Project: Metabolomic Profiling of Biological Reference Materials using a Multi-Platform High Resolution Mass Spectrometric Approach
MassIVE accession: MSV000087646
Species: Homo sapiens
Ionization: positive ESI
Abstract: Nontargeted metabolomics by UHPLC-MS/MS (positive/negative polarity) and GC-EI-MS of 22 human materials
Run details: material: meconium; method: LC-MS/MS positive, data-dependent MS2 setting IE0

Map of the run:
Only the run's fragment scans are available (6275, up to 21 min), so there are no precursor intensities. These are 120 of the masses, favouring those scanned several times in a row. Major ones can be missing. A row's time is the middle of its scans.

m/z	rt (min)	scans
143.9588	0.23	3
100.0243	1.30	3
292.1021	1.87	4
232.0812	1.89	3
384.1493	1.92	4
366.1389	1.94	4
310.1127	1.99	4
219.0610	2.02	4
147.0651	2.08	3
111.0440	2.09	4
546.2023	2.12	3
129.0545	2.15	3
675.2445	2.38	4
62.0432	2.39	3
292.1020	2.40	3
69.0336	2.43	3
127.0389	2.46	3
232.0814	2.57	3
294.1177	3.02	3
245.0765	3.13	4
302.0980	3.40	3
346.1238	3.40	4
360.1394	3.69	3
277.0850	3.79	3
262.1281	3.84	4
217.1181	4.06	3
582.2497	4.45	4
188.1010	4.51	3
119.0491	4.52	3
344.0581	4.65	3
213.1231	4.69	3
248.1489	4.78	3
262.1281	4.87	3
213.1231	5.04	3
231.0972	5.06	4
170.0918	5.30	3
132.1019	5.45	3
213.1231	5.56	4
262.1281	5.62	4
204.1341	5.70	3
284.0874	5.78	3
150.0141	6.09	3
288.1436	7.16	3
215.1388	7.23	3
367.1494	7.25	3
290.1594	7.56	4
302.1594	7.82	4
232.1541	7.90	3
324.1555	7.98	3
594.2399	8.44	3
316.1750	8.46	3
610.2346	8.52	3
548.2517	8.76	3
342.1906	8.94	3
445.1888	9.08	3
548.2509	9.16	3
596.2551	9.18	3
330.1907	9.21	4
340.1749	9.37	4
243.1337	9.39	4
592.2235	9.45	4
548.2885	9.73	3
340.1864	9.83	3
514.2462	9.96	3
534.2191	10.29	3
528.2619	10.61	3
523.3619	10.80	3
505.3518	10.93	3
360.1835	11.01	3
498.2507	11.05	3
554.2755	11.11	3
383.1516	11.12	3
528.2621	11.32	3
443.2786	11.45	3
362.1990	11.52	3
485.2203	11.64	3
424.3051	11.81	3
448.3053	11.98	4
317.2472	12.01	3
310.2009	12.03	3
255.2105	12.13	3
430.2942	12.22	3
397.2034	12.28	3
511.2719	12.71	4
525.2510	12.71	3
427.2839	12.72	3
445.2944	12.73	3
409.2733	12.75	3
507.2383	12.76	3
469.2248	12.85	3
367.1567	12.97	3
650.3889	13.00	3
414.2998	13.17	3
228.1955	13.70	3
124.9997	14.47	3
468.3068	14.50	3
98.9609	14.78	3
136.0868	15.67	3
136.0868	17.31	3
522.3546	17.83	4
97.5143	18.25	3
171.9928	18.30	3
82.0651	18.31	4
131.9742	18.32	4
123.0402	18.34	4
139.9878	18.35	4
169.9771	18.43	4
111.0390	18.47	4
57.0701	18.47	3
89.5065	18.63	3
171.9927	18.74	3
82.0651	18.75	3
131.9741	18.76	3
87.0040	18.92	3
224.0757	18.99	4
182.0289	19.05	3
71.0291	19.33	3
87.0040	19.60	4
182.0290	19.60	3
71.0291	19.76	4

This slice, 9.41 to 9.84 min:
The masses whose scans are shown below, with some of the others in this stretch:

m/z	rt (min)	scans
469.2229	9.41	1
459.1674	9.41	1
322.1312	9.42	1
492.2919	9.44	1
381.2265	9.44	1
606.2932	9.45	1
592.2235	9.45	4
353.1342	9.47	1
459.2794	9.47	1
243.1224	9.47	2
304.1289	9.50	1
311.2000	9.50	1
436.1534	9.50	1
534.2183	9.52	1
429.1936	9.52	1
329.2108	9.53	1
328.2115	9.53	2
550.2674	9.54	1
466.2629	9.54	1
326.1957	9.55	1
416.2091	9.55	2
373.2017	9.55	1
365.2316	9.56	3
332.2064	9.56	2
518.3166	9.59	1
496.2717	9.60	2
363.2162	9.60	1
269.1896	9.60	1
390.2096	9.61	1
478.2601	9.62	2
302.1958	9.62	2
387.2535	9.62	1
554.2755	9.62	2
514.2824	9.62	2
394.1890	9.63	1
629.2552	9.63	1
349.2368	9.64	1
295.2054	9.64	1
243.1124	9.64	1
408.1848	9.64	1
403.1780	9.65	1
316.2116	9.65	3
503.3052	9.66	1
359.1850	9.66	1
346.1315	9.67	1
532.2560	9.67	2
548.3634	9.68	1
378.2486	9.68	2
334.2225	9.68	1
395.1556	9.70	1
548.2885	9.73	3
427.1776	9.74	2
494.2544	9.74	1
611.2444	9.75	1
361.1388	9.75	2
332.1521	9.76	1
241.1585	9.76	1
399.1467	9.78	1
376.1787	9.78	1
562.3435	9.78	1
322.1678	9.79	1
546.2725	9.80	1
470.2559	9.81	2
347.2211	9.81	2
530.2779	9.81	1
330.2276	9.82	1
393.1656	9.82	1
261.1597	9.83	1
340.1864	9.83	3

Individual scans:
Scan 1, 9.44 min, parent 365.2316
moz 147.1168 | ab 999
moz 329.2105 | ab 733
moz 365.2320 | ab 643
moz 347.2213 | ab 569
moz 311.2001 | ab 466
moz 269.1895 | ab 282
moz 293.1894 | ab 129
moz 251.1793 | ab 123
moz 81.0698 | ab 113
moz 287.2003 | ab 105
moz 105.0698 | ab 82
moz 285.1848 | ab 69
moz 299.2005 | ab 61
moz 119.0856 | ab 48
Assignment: Composition C21H33O5+; not identified further. Estimated probability 1.00.
Fragment ions:
- 81.0698 C6H9+
- 105.0698 C8H9+
- 119.0856 C9H11+
- 147.1168 C11H15+
- 251.1793 C19H23+
- 269.1895 C19H25O+
- 285.1848 C19H25O2+
- 287.2003 C19H27O2+ loss of C2H6O3
- 293.1894 C21H25O+
- 299.2005 C20H27O2+
- 311.2001 C21H27O2+ loss of 3 H2O
- 329.2105 C21H29O3+ loss of 2 H2O
- 347.2213 C21H31O4+ loss of H2O
- 365.2320 C21H33O5+ (precursor)

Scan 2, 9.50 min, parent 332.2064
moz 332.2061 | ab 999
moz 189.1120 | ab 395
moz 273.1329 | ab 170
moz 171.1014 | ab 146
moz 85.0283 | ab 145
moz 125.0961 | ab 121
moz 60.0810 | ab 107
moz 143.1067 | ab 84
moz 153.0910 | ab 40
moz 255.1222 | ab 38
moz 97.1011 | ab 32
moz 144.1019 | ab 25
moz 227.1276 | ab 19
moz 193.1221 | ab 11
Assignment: Probably CAR 9:1;O2, C16H29NO6, as [M+H]+. Estimated probability 0.81.
Fragment ions:
- 60.0810 C3H10N+
- 85.0283 C4H5O2+
- 97.1011 C7H13+
- 125.0961 C8H13O+
- 143.1067 C8H15O2+ loss of C8H15NO4
- 144.1019 C7H14NO2+ loss of C9H16O4
- 153.0910 C9H13O2+ loss of C7H17NO4
- 171.1014 C9H15O3+ loss of C7H15NO3
- 189.1120 C9H17O4+ loss of C7H13NO2
- 227.1276 C12H19O4+ loss of C4H11NO2
- 255.1222 C13H19O5+
- 273.1329 C13H21O6+ loss of C3H9N
- 332.2061 C16H30NO6+ (precursor)

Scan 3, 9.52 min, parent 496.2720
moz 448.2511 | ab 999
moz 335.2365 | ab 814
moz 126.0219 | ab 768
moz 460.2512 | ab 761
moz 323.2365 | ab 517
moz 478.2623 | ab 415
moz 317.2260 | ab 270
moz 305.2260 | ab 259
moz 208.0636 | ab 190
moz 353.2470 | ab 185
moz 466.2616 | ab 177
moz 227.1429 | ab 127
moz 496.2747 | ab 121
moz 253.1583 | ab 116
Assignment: Composition C26H42NO6S+; not identified further. Estimated probability 0.99. Likely class: Steroids and steroid derivatives.
Fragment ions:
- 126.0219 C2H8NO3S+
- 208.0636 C7H14NO4S+
- 227.1429 C16H19O+
- 253.1583 C18H21O+
- 305.2260 C23H29+
- 317.2260 C24H29+
- 323.2365 C23H31O+
- 335.2365 C24H31O+
- 353.2470 C24H33O2+
- 448.2511 C25H38NO4S+ loss of CH4O2
- 460.2512 C26H38NO4S+ loss of 2 H2O
- 466.2616 C25H40NO5S+ loss of CH2O
- 478.2623 C26H40NO5S+ loss of H2O
- 496.2747 C26H42NO6S+ (precursor)

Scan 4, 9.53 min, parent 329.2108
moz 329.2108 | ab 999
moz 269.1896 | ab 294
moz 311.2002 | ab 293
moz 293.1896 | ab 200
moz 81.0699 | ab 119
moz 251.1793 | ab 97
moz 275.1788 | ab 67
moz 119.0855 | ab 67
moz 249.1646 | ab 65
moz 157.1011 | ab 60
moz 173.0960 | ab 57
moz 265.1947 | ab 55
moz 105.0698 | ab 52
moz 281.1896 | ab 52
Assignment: Composition C21H29O3+; not identified further. Estimated probability 1.00.
Fragment ions:
- 81.0699 C6H9+
- 105.0698 C8H9+
- 119.0855 C9H11+
- 157.1011 C12H13+ loss of C9H16O3
- 173.0960 C12H13O+ loss of C9H16O2
- 249.1646 C19H21+
- 251.1793 C19H23+ loss of C2H6O3
- 265.1947 C20H25+ loss of CH2O2 + H2O
- 269.1896 C19H25O+ loss of C2H4O2
- 275.1788 C21H23+ loss of 3 H2O
- 281.1896 C20H25O+ loss of CH4O2
- 293.1896 C21H25O+ loss of 2 H2O
- 311.2002 C21H27O2+ loss of H2O
- 329.2108 C21H29O3+ (precursor)

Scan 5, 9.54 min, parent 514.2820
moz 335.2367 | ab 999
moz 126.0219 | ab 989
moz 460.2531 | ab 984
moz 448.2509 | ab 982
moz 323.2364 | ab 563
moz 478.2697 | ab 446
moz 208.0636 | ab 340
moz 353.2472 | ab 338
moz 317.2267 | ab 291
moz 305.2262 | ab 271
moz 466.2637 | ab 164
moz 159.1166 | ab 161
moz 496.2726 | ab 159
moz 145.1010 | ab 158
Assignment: Ion C26H44NO7S+, likely [M+H]+ of C26H43NO7S; structure open. Estimated probability 0.86. Likely class: Steroids and steroid derivatives. A better scan would help confirm this.
Possible structures for C26H43NO7S [M+H]+ (probability):
- 7-oxo-taurodeoxycholate, CC(CCC(=O)NCCS(=O)(=O)O)C1CCC2C3C(=O)CC4CC(O)CCC4(C)C3CC(O)C12C 0.43
- something else 0.57
Fragment ions:
- 126.0219 C2H8NO3S+
- 145.1010 C11H13+
- 159.1166 C12H15+
- 208.0636 C7H14NO4S+
- 305.2262 C23H29+
- 317.2267 C24H29+
- 323.2364 C23H31O+
- 335.2367 C24H31O+
- 353.2472 C24H33O2+
- 448.2509 C25H38NO4S+
- 460.2531 C26H38NO4S+ loss of 3 H2O
- 466.2637 C25H40NO5S+ loss of CH4O2
- 496.2726 C26H42NO6S+ loss of H2O

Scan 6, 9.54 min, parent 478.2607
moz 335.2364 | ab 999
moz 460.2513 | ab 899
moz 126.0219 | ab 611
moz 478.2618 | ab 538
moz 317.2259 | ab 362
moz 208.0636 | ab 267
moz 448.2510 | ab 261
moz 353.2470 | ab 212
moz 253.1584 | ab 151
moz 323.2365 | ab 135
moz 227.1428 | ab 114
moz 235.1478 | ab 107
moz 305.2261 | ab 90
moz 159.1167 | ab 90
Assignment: Composition C26H40NO5S+; not identified further. May be an in-source fragment. Estimated probability 1.00.
Fragment ions:
- 126.0219 C2H8NO3S+
- 159.1167 C12H15+
- 208.0636 C7H14NO4S+
- 227.1428 C16H19O+
- 235.1478 C18H19+
- 253.1584 C18H21O+
- 305.2261 C23H29+
- 317.2259 C24H29+
- 323.2365 C23H31O+ loss of C3H9NO4S
- 335.2364 C24H31O+
- 353.2470 C24H33O2+ loss of C2H7NO3S
- 448.2510 C25H38NO4S+ loss of CH2O
- 460.2513 C26H38NO4S+ loss of H2O
- 478.2618 C26H40NO5S+ (precursor)

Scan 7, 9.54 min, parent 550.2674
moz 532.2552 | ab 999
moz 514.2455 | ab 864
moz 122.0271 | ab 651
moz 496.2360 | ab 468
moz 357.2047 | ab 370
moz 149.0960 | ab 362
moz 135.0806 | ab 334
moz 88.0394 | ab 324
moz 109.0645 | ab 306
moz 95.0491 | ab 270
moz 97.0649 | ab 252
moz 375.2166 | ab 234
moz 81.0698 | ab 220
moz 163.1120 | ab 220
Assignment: Formula candidates: C25H44NO10S+, score 0.49. Precursor loses 2 H2O to 514.2455, 3 H2O to 496.2360. Fragments with one fitting formula: 163.1120 C11H15O+, 149.0960 C10H13O+, 135.0806 C9H11O+, 109.0645 C7H9O+, 97.0649 C6H9O+, 95.0491 C6H7O+, 88.0394 C3H6NO2+, 81.0698 C6H9+.

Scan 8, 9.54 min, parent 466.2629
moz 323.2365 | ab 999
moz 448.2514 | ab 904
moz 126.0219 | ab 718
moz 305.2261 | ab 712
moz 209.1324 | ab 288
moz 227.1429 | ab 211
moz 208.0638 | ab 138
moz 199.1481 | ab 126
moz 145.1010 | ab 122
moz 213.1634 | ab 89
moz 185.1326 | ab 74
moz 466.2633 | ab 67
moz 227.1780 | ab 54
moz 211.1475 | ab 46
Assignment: Level 3: related to the [M+H-2H2O]+ ion of Taurocholic acid, CC(CCC(=O)NCCS(=O)(=O)O)C1CCC2C3C(O)CC4CC(O)CCC4(C)C3CC(O)C12C, with -CH2 (-14.0157 Da). Ion formula C25H40NO5S+. Treat the relationship as a lead only.
Fragment ions:
- 126.0219 C2H8NO3S+
- 145.1010 C11H13+
- 185.1326 C14H17+
- 199.1481 C15H19+
- 208.0638 C7H14NO4S+
- 209.1324 C16H17+
- 211.1475 C16H19+
- 213.1634 C16H21+
- 227.1429 C16H19O+
- 305.2261 C23H29+
- 323.2365 C23H31O+
- 448.2514 C25H38NO4S+ loss of H2O
- 466.2633 C25H40NO5S+ (precursor)

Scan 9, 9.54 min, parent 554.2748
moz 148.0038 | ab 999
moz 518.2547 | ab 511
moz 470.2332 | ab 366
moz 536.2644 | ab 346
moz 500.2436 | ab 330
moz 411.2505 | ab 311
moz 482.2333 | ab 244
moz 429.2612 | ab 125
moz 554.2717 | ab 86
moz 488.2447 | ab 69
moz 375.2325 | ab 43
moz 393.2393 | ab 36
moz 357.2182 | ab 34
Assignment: Ion C26H45NNaO8S+, likely [M+Na]+ of C26H45NO8S; structure open. Estimated probability 0.94. Likely class: Steroids and steroid derivatives.
Possible structures for C26H45NO8S [M+Na]+ (probability):
- CC(CCC(=O)NCCS(=O)(=O)O)C1CCC2C3C(O)C(O)C4CC(O)CCC4(C)C3CC(O)C12C (in silico) 0.08
- CC(CCC(=O)NCCS(=O)(=O)O)C1CCC2C3C(O)CC4C(O)C(O)CCC4(C)C3CC(O)C12C 0.04
- something else 0.88
Fragment ions:
- 375.2325 C21H36NaO2S+ loss of C5H9NO6
- 429.2612 C24H38NaO5+ loss of C2H7NO3S
- 536.2644 C26H43NNaO7S+ loss of H2O
- 554.2717 C26H45NNaO8S+ (precursor)

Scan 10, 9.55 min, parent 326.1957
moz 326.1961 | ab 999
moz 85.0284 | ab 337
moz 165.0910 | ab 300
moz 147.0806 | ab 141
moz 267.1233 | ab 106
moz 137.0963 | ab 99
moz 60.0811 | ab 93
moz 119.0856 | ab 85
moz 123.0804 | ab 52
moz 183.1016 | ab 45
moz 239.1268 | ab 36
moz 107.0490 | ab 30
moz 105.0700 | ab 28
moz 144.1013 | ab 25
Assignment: Level 3: CAR 10:3;O | C17H27NO5 | [M+H]+.
Fragment ions:
- 60.0811 C3H10N+
- 85.0284 C4H5O2+
- 105.0700 C8H9+
- 107.0490 C7H7O+
- 119.0856 C9H11+
- 123.0804 C8H11O+
- 137.0963 C9H13O+ loss of C8H15NO4
- 144.1013 C7H14NO2+ loss of C10H14O3
- 147.0806 C10H11O+ loss of C7H17NO4
- 165.0910 C10H13O2+ loss of C7H15NO3
- 183.1016 C10H15O3+ loss of C7H13NO2
- 239.1268 C13H19O4+ loss of C4H9NO
- 267.1233 C14H19O5+ loss of C3H9N
- 326.1961 C17H28NO5+ (precursor)

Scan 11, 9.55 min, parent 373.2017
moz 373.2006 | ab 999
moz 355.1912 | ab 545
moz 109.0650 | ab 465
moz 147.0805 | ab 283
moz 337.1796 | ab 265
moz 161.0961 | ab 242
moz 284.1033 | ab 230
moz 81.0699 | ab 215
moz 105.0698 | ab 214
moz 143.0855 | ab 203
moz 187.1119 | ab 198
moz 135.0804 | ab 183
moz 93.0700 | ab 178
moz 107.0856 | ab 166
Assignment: Ion formula probably C22H29O5+. Estimated probability 0.84.
Possible structures for C22H28O5 [M+H]+ (probability):
- meprednisone, CC1CC2C3CCC4=CC(=O)C=CC4(C)C3C(=O)CC2(C)C1(O)C(=O)CO 0.10
- something else 0.90
Fragment ions:
- 81.0699 C6H9+
- 93.0700 C7H9+
- 105.0698 C8H9+
- 107.0856 C8H11+
- 109.0650 C7H9O+
- 135.0804 C9H11O+
- 143.0855 C11H11+
- 147.0805 C10H11O+
- 161.0961 C11H13O+
- 187.1119 C13H15O+ loss of C9H14O4
- 284.1033 C17H16O4+•
- 337.1796 C22H25O3+ loss of 2 H2O
- 355.1912 C22H27O4+ loss of H2O
- 373.2006 C22H29O5+ (precursor)

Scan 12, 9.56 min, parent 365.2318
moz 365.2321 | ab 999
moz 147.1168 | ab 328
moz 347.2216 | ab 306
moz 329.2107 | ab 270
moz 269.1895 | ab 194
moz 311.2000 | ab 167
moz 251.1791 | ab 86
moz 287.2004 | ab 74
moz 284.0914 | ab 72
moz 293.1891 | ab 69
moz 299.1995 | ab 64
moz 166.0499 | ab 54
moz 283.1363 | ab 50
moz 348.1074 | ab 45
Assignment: Composition C21H33O5+; not identified further. Estimated probability 1.00.
Fragment ions:
- 147.1168 C11H15+
- 251.1791 C19H23+
- 269.1895 C19H25O+
- 287.2004 C19H27O2+ loss of C2H6O3
- 293.1891 C21H25O+
- 299.1995 C20H27O2+
- 311.2000 C21H27O2+ loss of 3 H2O
- 329.2107 C21H29O3+ loss of 2 H2O
- 347.2216 C21H31O4+ loss of H2O
- 365.2321 C21H33O5+ (precursor)

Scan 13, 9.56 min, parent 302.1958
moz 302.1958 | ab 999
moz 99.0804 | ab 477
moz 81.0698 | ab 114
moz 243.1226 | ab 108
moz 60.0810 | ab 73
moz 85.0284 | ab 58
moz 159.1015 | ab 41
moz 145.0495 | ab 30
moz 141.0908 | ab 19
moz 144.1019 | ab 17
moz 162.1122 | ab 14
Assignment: Ion C15H28NO5+, likely [M+H]+ of C15H27NO5; structure open. Estimated probability 0.94.
Possible structures for C15H27NO5 [M+H]+ (probability):
- CC1CCCC(CC(=O)OC(CC(=O)[O-])C[N+](C)(C)C)O1 (in silico) 0.12
- CCC1CCC(CC(=O)OC(CC(=O)[O-])C[N+](C)(C)C)O1 (in silico) 0.03
- something else 0.85
Fragment ions:
- 60.0810 C3H10N+
- 81.0698 C6H9+
- 85.0284 C4H5O2+
- 99.0804 C6H11O+
- 145.0495 C6H9O4+ loss of C9H19NO
- 159.1015 C8H15O3+ loss of C7H13NO2
- 243.1226 C12H19O5+ loss of C3H9N
- 302.1958 C15H28NO5+ (precursor)

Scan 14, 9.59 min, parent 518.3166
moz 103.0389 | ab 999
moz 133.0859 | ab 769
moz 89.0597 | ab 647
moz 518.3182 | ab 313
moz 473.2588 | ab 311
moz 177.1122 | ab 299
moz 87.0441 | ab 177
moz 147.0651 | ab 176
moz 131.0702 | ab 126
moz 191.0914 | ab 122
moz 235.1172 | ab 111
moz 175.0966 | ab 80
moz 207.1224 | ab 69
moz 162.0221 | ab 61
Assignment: Ion C22H48NO12+, likely [M+NH4]+ of C22H44O12; structure open. Estimated probability 0.93. Likely class: Carboxylic acids and derivatives.
Possible structures for C22H44O12 [M+NH4]+ (probability):
- CCOC(=O)COCCOCCOCCOCCOCCOCCOCCOCCOCCO (in silico) 0.20
- COC(=O)CCOCCOCCOCCOCCOCCOCCOCCOCCOCCO 0.03
- something else 0.77
Fragment ions:
- 87.0441 C4H7O2+
- 89.0597 C4H9O2+
- 103.0389 C4H7O3+
- 131.0702 C6H11O3+
- 133.0859 C6H13O3+
- 147.0651 C6H11O4+
- 175.0966 C8H15O4+
- 177.1122 C8H17O4+
- 191.0914 C8H15O5+
- 207.1224 C9H19O5+
- 235.1172 C10H19O6+
- 473.2588 C20H41O12+ loss of C2H7N
- 518.3182 C22H48NO12+ (precursor)

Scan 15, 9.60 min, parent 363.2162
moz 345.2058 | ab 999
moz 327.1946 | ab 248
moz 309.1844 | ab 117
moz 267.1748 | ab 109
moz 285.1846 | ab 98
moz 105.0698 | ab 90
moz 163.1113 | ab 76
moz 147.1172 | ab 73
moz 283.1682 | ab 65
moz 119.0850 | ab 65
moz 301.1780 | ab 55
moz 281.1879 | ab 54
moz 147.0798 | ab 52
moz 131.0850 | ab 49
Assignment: Ion C21H31O5+, likely [M+H]+ of C21H30O5; structure open. Estimated probability 0.93. Likely class: Steroids and steroid derivatives.
Possible structures for C21H30O5 [M+H]+ (probability):
- CC12CCC(=O)C=C1CCC1C2C(=O)CC2(C)C1CCC2(O)C(O)CO 0.18
- O=C1C=C2CCC3C(CCC4(CO)C(C(=O)CO)CCC34)C2(CO)CC1 0.04
- CC12CC(=O)C3C(CCC4=CC(=O)CC(O)C43C)C1CCC2C(O)CO 0.04
- something else 0.74
Fragment ions:
- 105.0698 C8H9+
- 119.0850 C9H11+
- 131.0850 C10H11+
- 147.0798 C10H11O+
- 147.1172 C11H15+
- 163.1113 C11H15O+
- 267.1748 C19H23O+
- 283.1682 C19H23O2+
- 285.1846 C19H25O2+ loss of C2H6O3
- 309.1844 C21H25O2+ loss of 3 H2O
- 327.1946 C21H27O3+ loss of 2 H2O
- 345.2058 C21H29O4+ loss of H2O

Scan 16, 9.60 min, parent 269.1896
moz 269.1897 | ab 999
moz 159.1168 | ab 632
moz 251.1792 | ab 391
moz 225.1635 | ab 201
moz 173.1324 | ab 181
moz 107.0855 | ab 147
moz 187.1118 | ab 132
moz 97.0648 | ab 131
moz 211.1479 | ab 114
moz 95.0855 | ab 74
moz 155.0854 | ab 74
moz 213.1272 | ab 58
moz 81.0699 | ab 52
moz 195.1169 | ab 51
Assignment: Composition C19H25O+; not identified further. Estimated probability 1.00. Likely class: Steroids and steroid derivatives.
Fragment ions:
- 81.0699 C6H9+ loss of C13H16O
- 95.0855 C7H11+ loss of C12H14O
- 97.0648 C6H9O+ loss of C13H16
- 107.0855 C8H11+ loss of C11H14O
- 155.0854 C12H11+ loss of C7H14O
- 159.1168 C12H15+ loss of C7H10O
- 173.1324 C13H17+ loss of C6H8O
- 187.1118 C13H15O+ loss of C6H10
- 195.1169 C15H15+ loss of C4H10O
- 211.1479 C16H19+ loss of C3H6O
- 213.1272 C15H17O+ loss of C4H8
- 225.1635 C17H21+ loss of C2H4O
- 251.1792 C19H23+ loss of H2O
- 269.1897 C19H25O+ (precursor)

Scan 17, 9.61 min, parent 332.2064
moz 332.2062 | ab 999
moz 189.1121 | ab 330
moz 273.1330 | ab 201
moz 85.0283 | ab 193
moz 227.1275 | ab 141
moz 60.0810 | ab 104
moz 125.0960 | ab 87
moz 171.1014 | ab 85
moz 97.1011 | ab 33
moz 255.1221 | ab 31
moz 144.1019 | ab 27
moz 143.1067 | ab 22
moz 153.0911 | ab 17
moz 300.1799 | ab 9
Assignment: [M+H]+ of CAR 9:1;O2, C16H29NO6 (rule-based lipid annotation).
Fragment ions:
- 60.0810 C3H10N+
- 85.0283 C4H5O2+
- 97.1011 C7H13+
- 125.0960 C8H13O+
- 143.1067 C8H15O2+ loss of C8H15NO4
- 144.1019 C7H14NO2+ loss of C9H16O4
- 153.0911 C9H13O2+ loss of C7H17NO4
- 171.1014 C9H15O3+ loss of C7H15NO3
- 189.1121 C9H17O4+ loss of C7H13NO2
- 227.1275 C12H19O4+ loss of C4H11NO2
- 255.1221 C13H19O5+
- 273.1330 C13H21O6+ loss of C3H9N
- 332.2062 C16H30NO6+ (precursor)

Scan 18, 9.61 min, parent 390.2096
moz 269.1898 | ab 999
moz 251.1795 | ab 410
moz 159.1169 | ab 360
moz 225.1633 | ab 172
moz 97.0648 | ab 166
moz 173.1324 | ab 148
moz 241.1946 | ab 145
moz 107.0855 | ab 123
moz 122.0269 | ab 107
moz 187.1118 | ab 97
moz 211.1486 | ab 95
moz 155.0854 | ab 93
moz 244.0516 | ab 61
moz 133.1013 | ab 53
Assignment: Ion C22H32NO3S+, likely [M+H]+ of C22H31NO3S; structure open. Estimated probability 0.77.
Fragment ions:
- 97.0648 C6H9O+
- 107.0855 C8H11+
- 122.0269 C3H8NO2S+
- 133.1013 C10H13+
- 155.0854 C12H11+
- 159.1169 C12H15+
- 173.1324 C13H17+
- 187.1118 C13H15O+
- 211.1486 C16H19+ loss of C6H13NO3S
- 225.1633 C17H21+ loss of C5H11NO3S
- 241.1946 C18H25+ loss of C4H7NO3S
- 251.1795 C19H23+ loss of C3H9NO3S
- 269.1898 C19H25O+ loss of C3H7NO2S

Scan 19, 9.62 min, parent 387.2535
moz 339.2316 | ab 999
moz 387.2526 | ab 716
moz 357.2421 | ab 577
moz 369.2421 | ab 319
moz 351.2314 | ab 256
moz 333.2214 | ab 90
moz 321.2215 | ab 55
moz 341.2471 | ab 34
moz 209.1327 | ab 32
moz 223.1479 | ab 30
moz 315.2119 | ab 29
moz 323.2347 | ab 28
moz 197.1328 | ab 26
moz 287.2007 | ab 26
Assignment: Ion formula probably C24H35O4+. Estimated probability 0.79.
Fragment ions:
- 321.2215 C23H29O+
- 333.2214 C24H29O+ loss of 3 H2O
- 339.2316 C23H31O2+ loss of CH4O2
- 351.2314 C24H31O2+ loss of 2 H2O
- 357.2421 C23H33O3+ loss of CH2O
- 369.2421 C24H33O3+ loss of H2O
- 387.2526 C24H35O4+ (precursor)

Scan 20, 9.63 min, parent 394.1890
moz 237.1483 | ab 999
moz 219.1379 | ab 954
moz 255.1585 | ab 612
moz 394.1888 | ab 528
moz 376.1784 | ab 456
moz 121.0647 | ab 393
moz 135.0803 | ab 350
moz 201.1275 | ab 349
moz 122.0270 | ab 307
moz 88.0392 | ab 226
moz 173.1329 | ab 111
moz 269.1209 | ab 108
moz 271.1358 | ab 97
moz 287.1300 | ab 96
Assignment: Ion C17H32NO7S+, likely [M+H]+ of C17H31NO7S; structure open. Estimated probability 0.95.
Fragment ions:
- 88.0392 C3H6NO2+
- 121.0647 C8H9O+
- 122.0270 C3H8NO2S+
- 135.0803 C9H11O+
- 173.1329 C13H17+
- 201.1275 C14H17O+
- 219.1379 C14H19O2+
- 237.1483 C14H21O3+
- 255.1585 C14H23O4+ loss of C3H9NO3S
- 269.1209 C14H21O3S+
- 271.1358 C14H23O3S+ loss of C3H9NO4
- 287.1300 C14H23O4S+ loss of C3H9NO3
- 376.1784 C17H30NO6S+ loss of H2O
- 394.1888 C17H32NO7S+ (precursor)

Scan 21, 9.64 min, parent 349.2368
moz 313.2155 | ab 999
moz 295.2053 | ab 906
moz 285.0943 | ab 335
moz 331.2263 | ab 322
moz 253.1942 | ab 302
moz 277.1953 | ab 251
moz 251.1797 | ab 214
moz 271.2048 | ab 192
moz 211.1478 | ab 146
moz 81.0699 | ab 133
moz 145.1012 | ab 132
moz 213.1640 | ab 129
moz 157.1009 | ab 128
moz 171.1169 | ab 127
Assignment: Composition C21H33O4+; not identified further. Estimated probability 1.00.
Possible structures for C21H32O4 [M+H]+ (probability):
- CC(=O)C1CCC2C3C(O)C=C4CC(O)CCC4(C)C3C(O)CC12C 0.06
- CC(=O)C1CC(O)C2C3CC=C4CC(O)CCC4(C)C3C(O)CC12C 0.05
- CC(=O)C1(O)CCC2C3CC(O)C4CC(=O)CCC4(C)C3CCC21C 0.04
- something else 0.85
Fragment ions:
- 81.0699 C6H9+
- 145.1012 C11H13+
- 157.1009 C12H13+ loss of C9H20O4
- 171.1169 C13H15+ loss of C8H18O4
- 213.1640 C16H21+ loss of C5H12O4
- 251.1797 C19H23+
- 253.1942 C19H25+
- 271.2048 C19H27O+ loss of C2H6O3
- 277.1953 C21H25+
- 295.2053 C21H27O+ loss of 3 H2O
- 313.2155 C21H29O2+ loss of 2 H2O
- 331.2263 C21H31O3+ loss of H2O

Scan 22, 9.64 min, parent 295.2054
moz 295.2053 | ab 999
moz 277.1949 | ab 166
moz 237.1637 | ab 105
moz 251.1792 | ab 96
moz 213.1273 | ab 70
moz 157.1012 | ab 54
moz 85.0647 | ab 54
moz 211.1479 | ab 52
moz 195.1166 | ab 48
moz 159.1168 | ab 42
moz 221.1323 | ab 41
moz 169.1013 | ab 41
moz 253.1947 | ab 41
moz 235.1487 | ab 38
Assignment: Composition C21H27O+; not identified further. Estimated probability 0.97. Likely class: Steroids and steroid derivatives. May be an in-source fragment.
Fragment ions:
- 85.0647 C5H9O+
- 157.1012 C12H13+ loss of C9H14O
- 159.1168 C12H15+ loss of C9H12O
- 169.1013 C13H13+ loss of C8H14O
- 195.1166 C15H15+ loss of C6H12O
- 211.1479 C16H19+ loss of C5H8O
- 213.1273 C15H17O+ loss of C6H10
- 221.1323 C17H17+ loss of C4H10O
- 235.1487 C18H19+ loss of C3H8O
- 237.1637 C18H21+ loss of C3H6O
- 251.1792 C19H23+ loss of C2H4O
- 253.1947 C19H25+ loss of C2H2O
- 277.1949 C21H25+ loss of H2O
- 295.2053 C21H27O+ (precursor)

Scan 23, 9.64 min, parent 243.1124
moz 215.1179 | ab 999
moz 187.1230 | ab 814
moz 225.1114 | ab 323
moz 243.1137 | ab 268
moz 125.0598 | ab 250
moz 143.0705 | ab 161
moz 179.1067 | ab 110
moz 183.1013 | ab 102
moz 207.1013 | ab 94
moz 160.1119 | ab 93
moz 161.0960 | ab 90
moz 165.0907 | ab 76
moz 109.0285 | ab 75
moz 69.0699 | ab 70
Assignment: Ion formula probably C14H15N2O2+. The call may need more than this one scan. Estimated probability 0.69.
Possible structures for C14H14N2O2 [M+H]+ (probability):
- O=C1NC(=Cc2ccccc2)C(=O)N2CCCC12 0.30
- something else 0.70
Fragment ions:
- 69.0699 C5H9+ loss of C9H6N2O2
- 109.0285 C6H5O2+ loss of C8H10N2
- 125.0598 C7H9O2+ loss of C7H6N2
- 160.1119 C11H14N+ loss of C3HNO2
- 161.0960 C11H13O+ loss of C3H2N2O
- 165.0907 C10H13O2+ loss of C4H2N2
- 187.1230 C12H15N2+ loss of C2O2
- 215.1179 C13H15N2O+ loss of CO
- 243.1137 C14H15N2O2+ (precursor)

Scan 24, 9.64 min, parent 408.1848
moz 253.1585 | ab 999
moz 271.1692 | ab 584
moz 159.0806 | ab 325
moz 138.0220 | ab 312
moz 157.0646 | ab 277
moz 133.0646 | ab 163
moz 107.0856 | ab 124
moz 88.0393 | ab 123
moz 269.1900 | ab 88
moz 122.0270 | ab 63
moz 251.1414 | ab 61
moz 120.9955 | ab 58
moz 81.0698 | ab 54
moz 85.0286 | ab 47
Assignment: Formula candidates: C21H30NO5S+, score 0.20. Fragments with one fitting formula: 107.0856 C8H11+, 88.0393 C3H6NO2+, 81.0698 C6H9+.

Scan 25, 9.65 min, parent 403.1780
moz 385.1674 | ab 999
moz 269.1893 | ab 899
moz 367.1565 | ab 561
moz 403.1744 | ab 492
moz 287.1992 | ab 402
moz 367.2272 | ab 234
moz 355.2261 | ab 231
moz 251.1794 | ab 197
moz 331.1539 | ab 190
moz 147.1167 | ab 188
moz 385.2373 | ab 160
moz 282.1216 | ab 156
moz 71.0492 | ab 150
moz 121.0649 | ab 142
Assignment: Formula candidates: C22H28ClN2O3+, score 0.16. Precursor loses H2O to 385.1674, 2 H2O to 367.1565. Fragments with one fitting formula: 147.1167 C11H15+, 121.0649 C8H9O+, 71.0492 C4H7O+.

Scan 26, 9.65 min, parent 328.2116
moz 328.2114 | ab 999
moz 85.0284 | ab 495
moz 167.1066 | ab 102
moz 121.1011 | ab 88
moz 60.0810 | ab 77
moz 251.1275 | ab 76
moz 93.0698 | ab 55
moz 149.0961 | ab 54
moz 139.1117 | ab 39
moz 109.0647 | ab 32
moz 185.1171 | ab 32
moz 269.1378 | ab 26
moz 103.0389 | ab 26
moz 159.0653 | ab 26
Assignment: Fragments are those of a acylcarnitine. Mass fits CAR 10:2;O, C17H29NO5, as [M+H]+.
Fragment ions:
- 60.0810 C3H10N+
- 85.0284 C4H5O2+
- 93.0698 C7H9+
- 103.0389 C4H7O3+
- 109.0647 C7H9O+
- 121.1011 C9H13+
- 139.1117 C9H15O+ loss of C8H15NO4
- 149.0961 C10H13O+ loss of C7H17NO4
- 159.0653 C7H11O4+ loss of C10H19NO
- 167.1066 C10H15O2+ loss of C7H15NO3
- 185.1171 C10H17O3+ loss of C7H13NO2
- 251.1275 C14H19O4+
- 269.1378 C14H21O5+ loss of C3H9N
- 328.2114 C17H30NO5+ (precursor)

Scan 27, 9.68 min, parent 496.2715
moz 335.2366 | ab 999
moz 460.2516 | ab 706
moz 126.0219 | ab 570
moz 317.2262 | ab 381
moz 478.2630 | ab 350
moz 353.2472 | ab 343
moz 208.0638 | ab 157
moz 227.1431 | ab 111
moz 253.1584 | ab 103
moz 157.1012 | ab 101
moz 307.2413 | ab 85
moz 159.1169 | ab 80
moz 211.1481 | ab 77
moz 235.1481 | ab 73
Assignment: Composition C26H42NO6S+; not identified further. Estimated probability 1.00.
Fragment ions:
- 126.0219 C2H8NO3S+
- 157.1012 C12H13+
- 159.1169 C12H15+
- 208.0638 C7H14NO4S+
- 211.1481 C16H19+
- 227.1431 C16H19O+
- 235.1481 C18H19+
- 253.1584 C18H21O+
- 307.2413 C23H31+
- 317.2262 C24H29+
- 335.2366 C24H31O+
- 353.2472 C24H33O2+
- 460.2516 C26H38NO4S+ loss of 2 H2O
- 478.2630 C26H40NO5S+ loss of H2O

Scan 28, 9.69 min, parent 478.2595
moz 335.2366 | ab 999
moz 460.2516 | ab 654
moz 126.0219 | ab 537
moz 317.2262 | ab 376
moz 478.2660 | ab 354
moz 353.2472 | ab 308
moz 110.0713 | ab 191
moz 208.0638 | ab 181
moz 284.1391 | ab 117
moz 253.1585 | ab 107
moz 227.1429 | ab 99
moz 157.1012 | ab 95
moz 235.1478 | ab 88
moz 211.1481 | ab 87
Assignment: Composition C26H40NO5S+; not identified further. Estimated probability 1.00. Likely class: Steroids and steroid derivatives. May be an in-source fragment.
Fragment ions:
- 126.0219 C2H8NO3S+
- 157.1012 C12H13+
- 208.0638 C7H14NO4S+
- 211.1481 C16H19+
- 227.1429 C16H19O+
- 235.1478 C18H19+
- 253.1585 C18H21O+
- 317.2262 C24H29+
- 335.2366 C24H31O+
- 353.2472 C24H33O2+ loss of C2H7NO3S
- 460.2516 C26H38NO4S+ loss of H2O
- 478.2660 C26H40NO5S+ (precursor)

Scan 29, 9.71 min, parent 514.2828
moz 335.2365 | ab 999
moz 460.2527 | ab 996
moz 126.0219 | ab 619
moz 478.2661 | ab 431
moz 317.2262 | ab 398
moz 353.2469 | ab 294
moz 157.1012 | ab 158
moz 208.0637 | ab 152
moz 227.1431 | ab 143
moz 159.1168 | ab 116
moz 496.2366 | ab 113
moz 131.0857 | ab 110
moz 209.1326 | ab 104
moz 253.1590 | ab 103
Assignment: [M+H]+ of C26H43NO7S; a weak lead is 7-oxo-taurodeoxycholate, CC(CCC(=O)NCCS(=O)(=O)O)C1CCC2C3C(=O)CC4CC(O)CCC4(C)C3CC(O)C12C or something close to it. Estimated probability 0.52. Likely class: Steroids and steroid derivatives.
Possible structures for C26H43NO7S [M+H]+ (probability):
- 7-oxo-taurodeoxycholate, CC(CCC(=O)NCCS(=O)(=O)O)C1CCC2C3C(=O)CC4CC(O)CCC4(C)C3CC(O)C12C 0.32
- something else 0.68
Fragment ions:
- 126.0219 C2H8NO3S+
- 131.0857 C10H11+
- 157.1012 C12H13+
- 159.1168 C12H15+
- 208.0637 C7H14NO4S+
- 209.1326 C16H17+
- 227.1431 C16H19O+
- 253.1590 C18H21O+
- 317.2262 C24H29+
- 335.2365 C24H31O+
- 353.2469 C24H33O2+
- 460.2527 C26H38NO4S+ loss of 3 H2O

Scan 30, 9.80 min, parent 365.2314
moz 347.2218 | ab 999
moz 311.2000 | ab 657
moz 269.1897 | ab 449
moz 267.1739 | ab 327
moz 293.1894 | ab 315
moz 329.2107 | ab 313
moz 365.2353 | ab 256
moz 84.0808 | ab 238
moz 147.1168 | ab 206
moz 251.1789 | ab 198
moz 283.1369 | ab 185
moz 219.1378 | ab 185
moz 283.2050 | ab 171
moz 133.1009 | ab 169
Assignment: The ion is best explained as C21H33O5+.
Fragment ions:
- 133.1009 C10H13+
- 147.1168 C11H15+
- 219.1378 C14H19O2+ loss of C7H14O3
- 251.1789 C19H23+
- 267.1739 C19H23O+
- 269.1897 C19H25O+
- 283.2050 C20H27O+
- 293.1894 C21H25O+
- 311.2000 C21H27O2+ loss of 3 H2O
- 329.2107 C21H29O3+ loss of 2 H2O
- 347.2218 C21H31O4+ loss of H2O
- 365.2353 C21H33O5+ (precursor)

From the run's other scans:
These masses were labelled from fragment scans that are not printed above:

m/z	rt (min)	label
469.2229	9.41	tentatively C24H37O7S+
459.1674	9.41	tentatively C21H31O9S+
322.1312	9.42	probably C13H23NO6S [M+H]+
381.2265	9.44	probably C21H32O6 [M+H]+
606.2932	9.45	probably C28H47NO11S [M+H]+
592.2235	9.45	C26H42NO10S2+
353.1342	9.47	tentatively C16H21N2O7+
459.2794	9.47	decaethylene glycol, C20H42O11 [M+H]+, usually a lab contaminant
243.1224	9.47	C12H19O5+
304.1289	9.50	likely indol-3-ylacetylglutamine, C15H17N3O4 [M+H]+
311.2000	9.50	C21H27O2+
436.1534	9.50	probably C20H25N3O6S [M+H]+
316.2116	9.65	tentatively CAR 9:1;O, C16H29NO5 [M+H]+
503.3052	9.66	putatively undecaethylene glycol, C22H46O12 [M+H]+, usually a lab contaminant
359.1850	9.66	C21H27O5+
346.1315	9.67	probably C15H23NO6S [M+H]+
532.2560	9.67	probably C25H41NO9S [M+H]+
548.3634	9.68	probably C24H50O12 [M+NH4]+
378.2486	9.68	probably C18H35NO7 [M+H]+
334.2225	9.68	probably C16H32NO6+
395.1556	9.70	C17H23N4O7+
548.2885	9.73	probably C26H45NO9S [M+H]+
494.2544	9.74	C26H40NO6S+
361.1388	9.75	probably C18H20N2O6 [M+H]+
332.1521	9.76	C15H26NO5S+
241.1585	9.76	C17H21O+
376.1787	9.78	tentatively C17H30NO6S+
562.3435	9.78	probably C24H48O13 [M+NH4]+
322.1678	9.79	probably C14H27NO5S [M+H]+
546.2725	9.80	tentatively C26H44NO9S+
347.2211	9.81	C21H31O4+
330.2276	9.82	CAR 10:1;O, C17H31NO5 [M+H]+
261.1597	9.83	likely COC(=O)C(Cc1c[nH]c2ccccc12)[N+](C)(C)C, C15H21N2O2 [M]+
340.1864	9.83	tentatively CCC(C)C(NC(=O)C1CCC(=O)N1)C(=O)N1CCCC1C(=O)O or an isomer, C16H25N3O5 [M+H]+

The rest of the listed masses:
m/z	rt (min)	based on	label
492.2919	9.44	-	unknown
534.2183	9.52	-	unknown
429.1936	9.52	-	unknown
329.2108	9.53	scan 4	C21H29O3+
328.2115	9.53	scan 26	CAR 10:2;O, C17H29NO5 [M+H]+
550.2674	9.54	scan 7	unknown
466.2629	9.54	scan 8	C25H40NO5S+
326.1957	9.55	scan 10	CAR 10:3;O, C17H27NO5 [M+H]+
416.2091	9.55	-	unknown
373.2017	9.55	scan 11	tentatively C22H29O5+
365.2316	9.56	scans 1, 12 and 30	C21H33O5+
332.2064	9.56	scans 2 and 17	likely CAR 9:1;O2, C16H29NO6 [M+H]+
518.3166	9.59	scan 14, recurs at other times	probably C22H44O12 [M+NH4]+ (perhaps background, or a peak's tail)
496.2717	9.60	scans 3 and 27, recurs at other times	C26H42NO6S+ (perhaps background, or a peak's tail)
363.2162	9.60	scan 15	probably C21H30O5 [M+H]+
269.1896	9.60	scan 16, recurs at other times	C19H25O+ (perhaps background, or a peak's tail)
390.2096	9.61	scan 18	probably C22H31NO3S [M+H]+
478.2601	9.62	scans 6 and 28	C26H40NO5S+
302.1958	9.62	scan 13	probably C15H27NO5 [M+H]+
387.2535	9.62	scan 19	tentatively C24H35O4+
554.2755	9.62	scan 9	probably C26H45NO8S [M+Na]+
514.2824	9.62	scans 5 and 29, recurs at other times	tentatively 7-oxo-taurodeoxycholate or an isomer, C26H43NO7S [M+H]+ (perhaps background, or a peak's tail)
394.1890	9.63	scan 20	probably C17H31NO7S [M+H]+
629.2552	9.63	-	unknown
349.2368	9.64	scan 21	C21H33O4+
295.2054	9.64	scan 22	C21H27O+
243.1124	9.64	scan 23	tentatively C14H15N2O2+
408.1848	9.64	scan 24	unknown
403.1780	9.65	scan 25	unknown
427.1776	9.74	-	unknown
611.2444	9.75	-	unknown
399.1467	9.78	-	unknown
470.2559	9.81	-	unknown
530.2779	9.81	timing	probably [M+H-H2O]+ of the molecule that gives 548.2885 (C26H45NO9S)
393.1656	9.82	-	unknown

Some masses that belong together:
- At 9.73 min, 2 masses probably come from one molecule, C26H45NO9S: 548.2885 [M+H]+ and 530.2779 [M+H-H2O]+.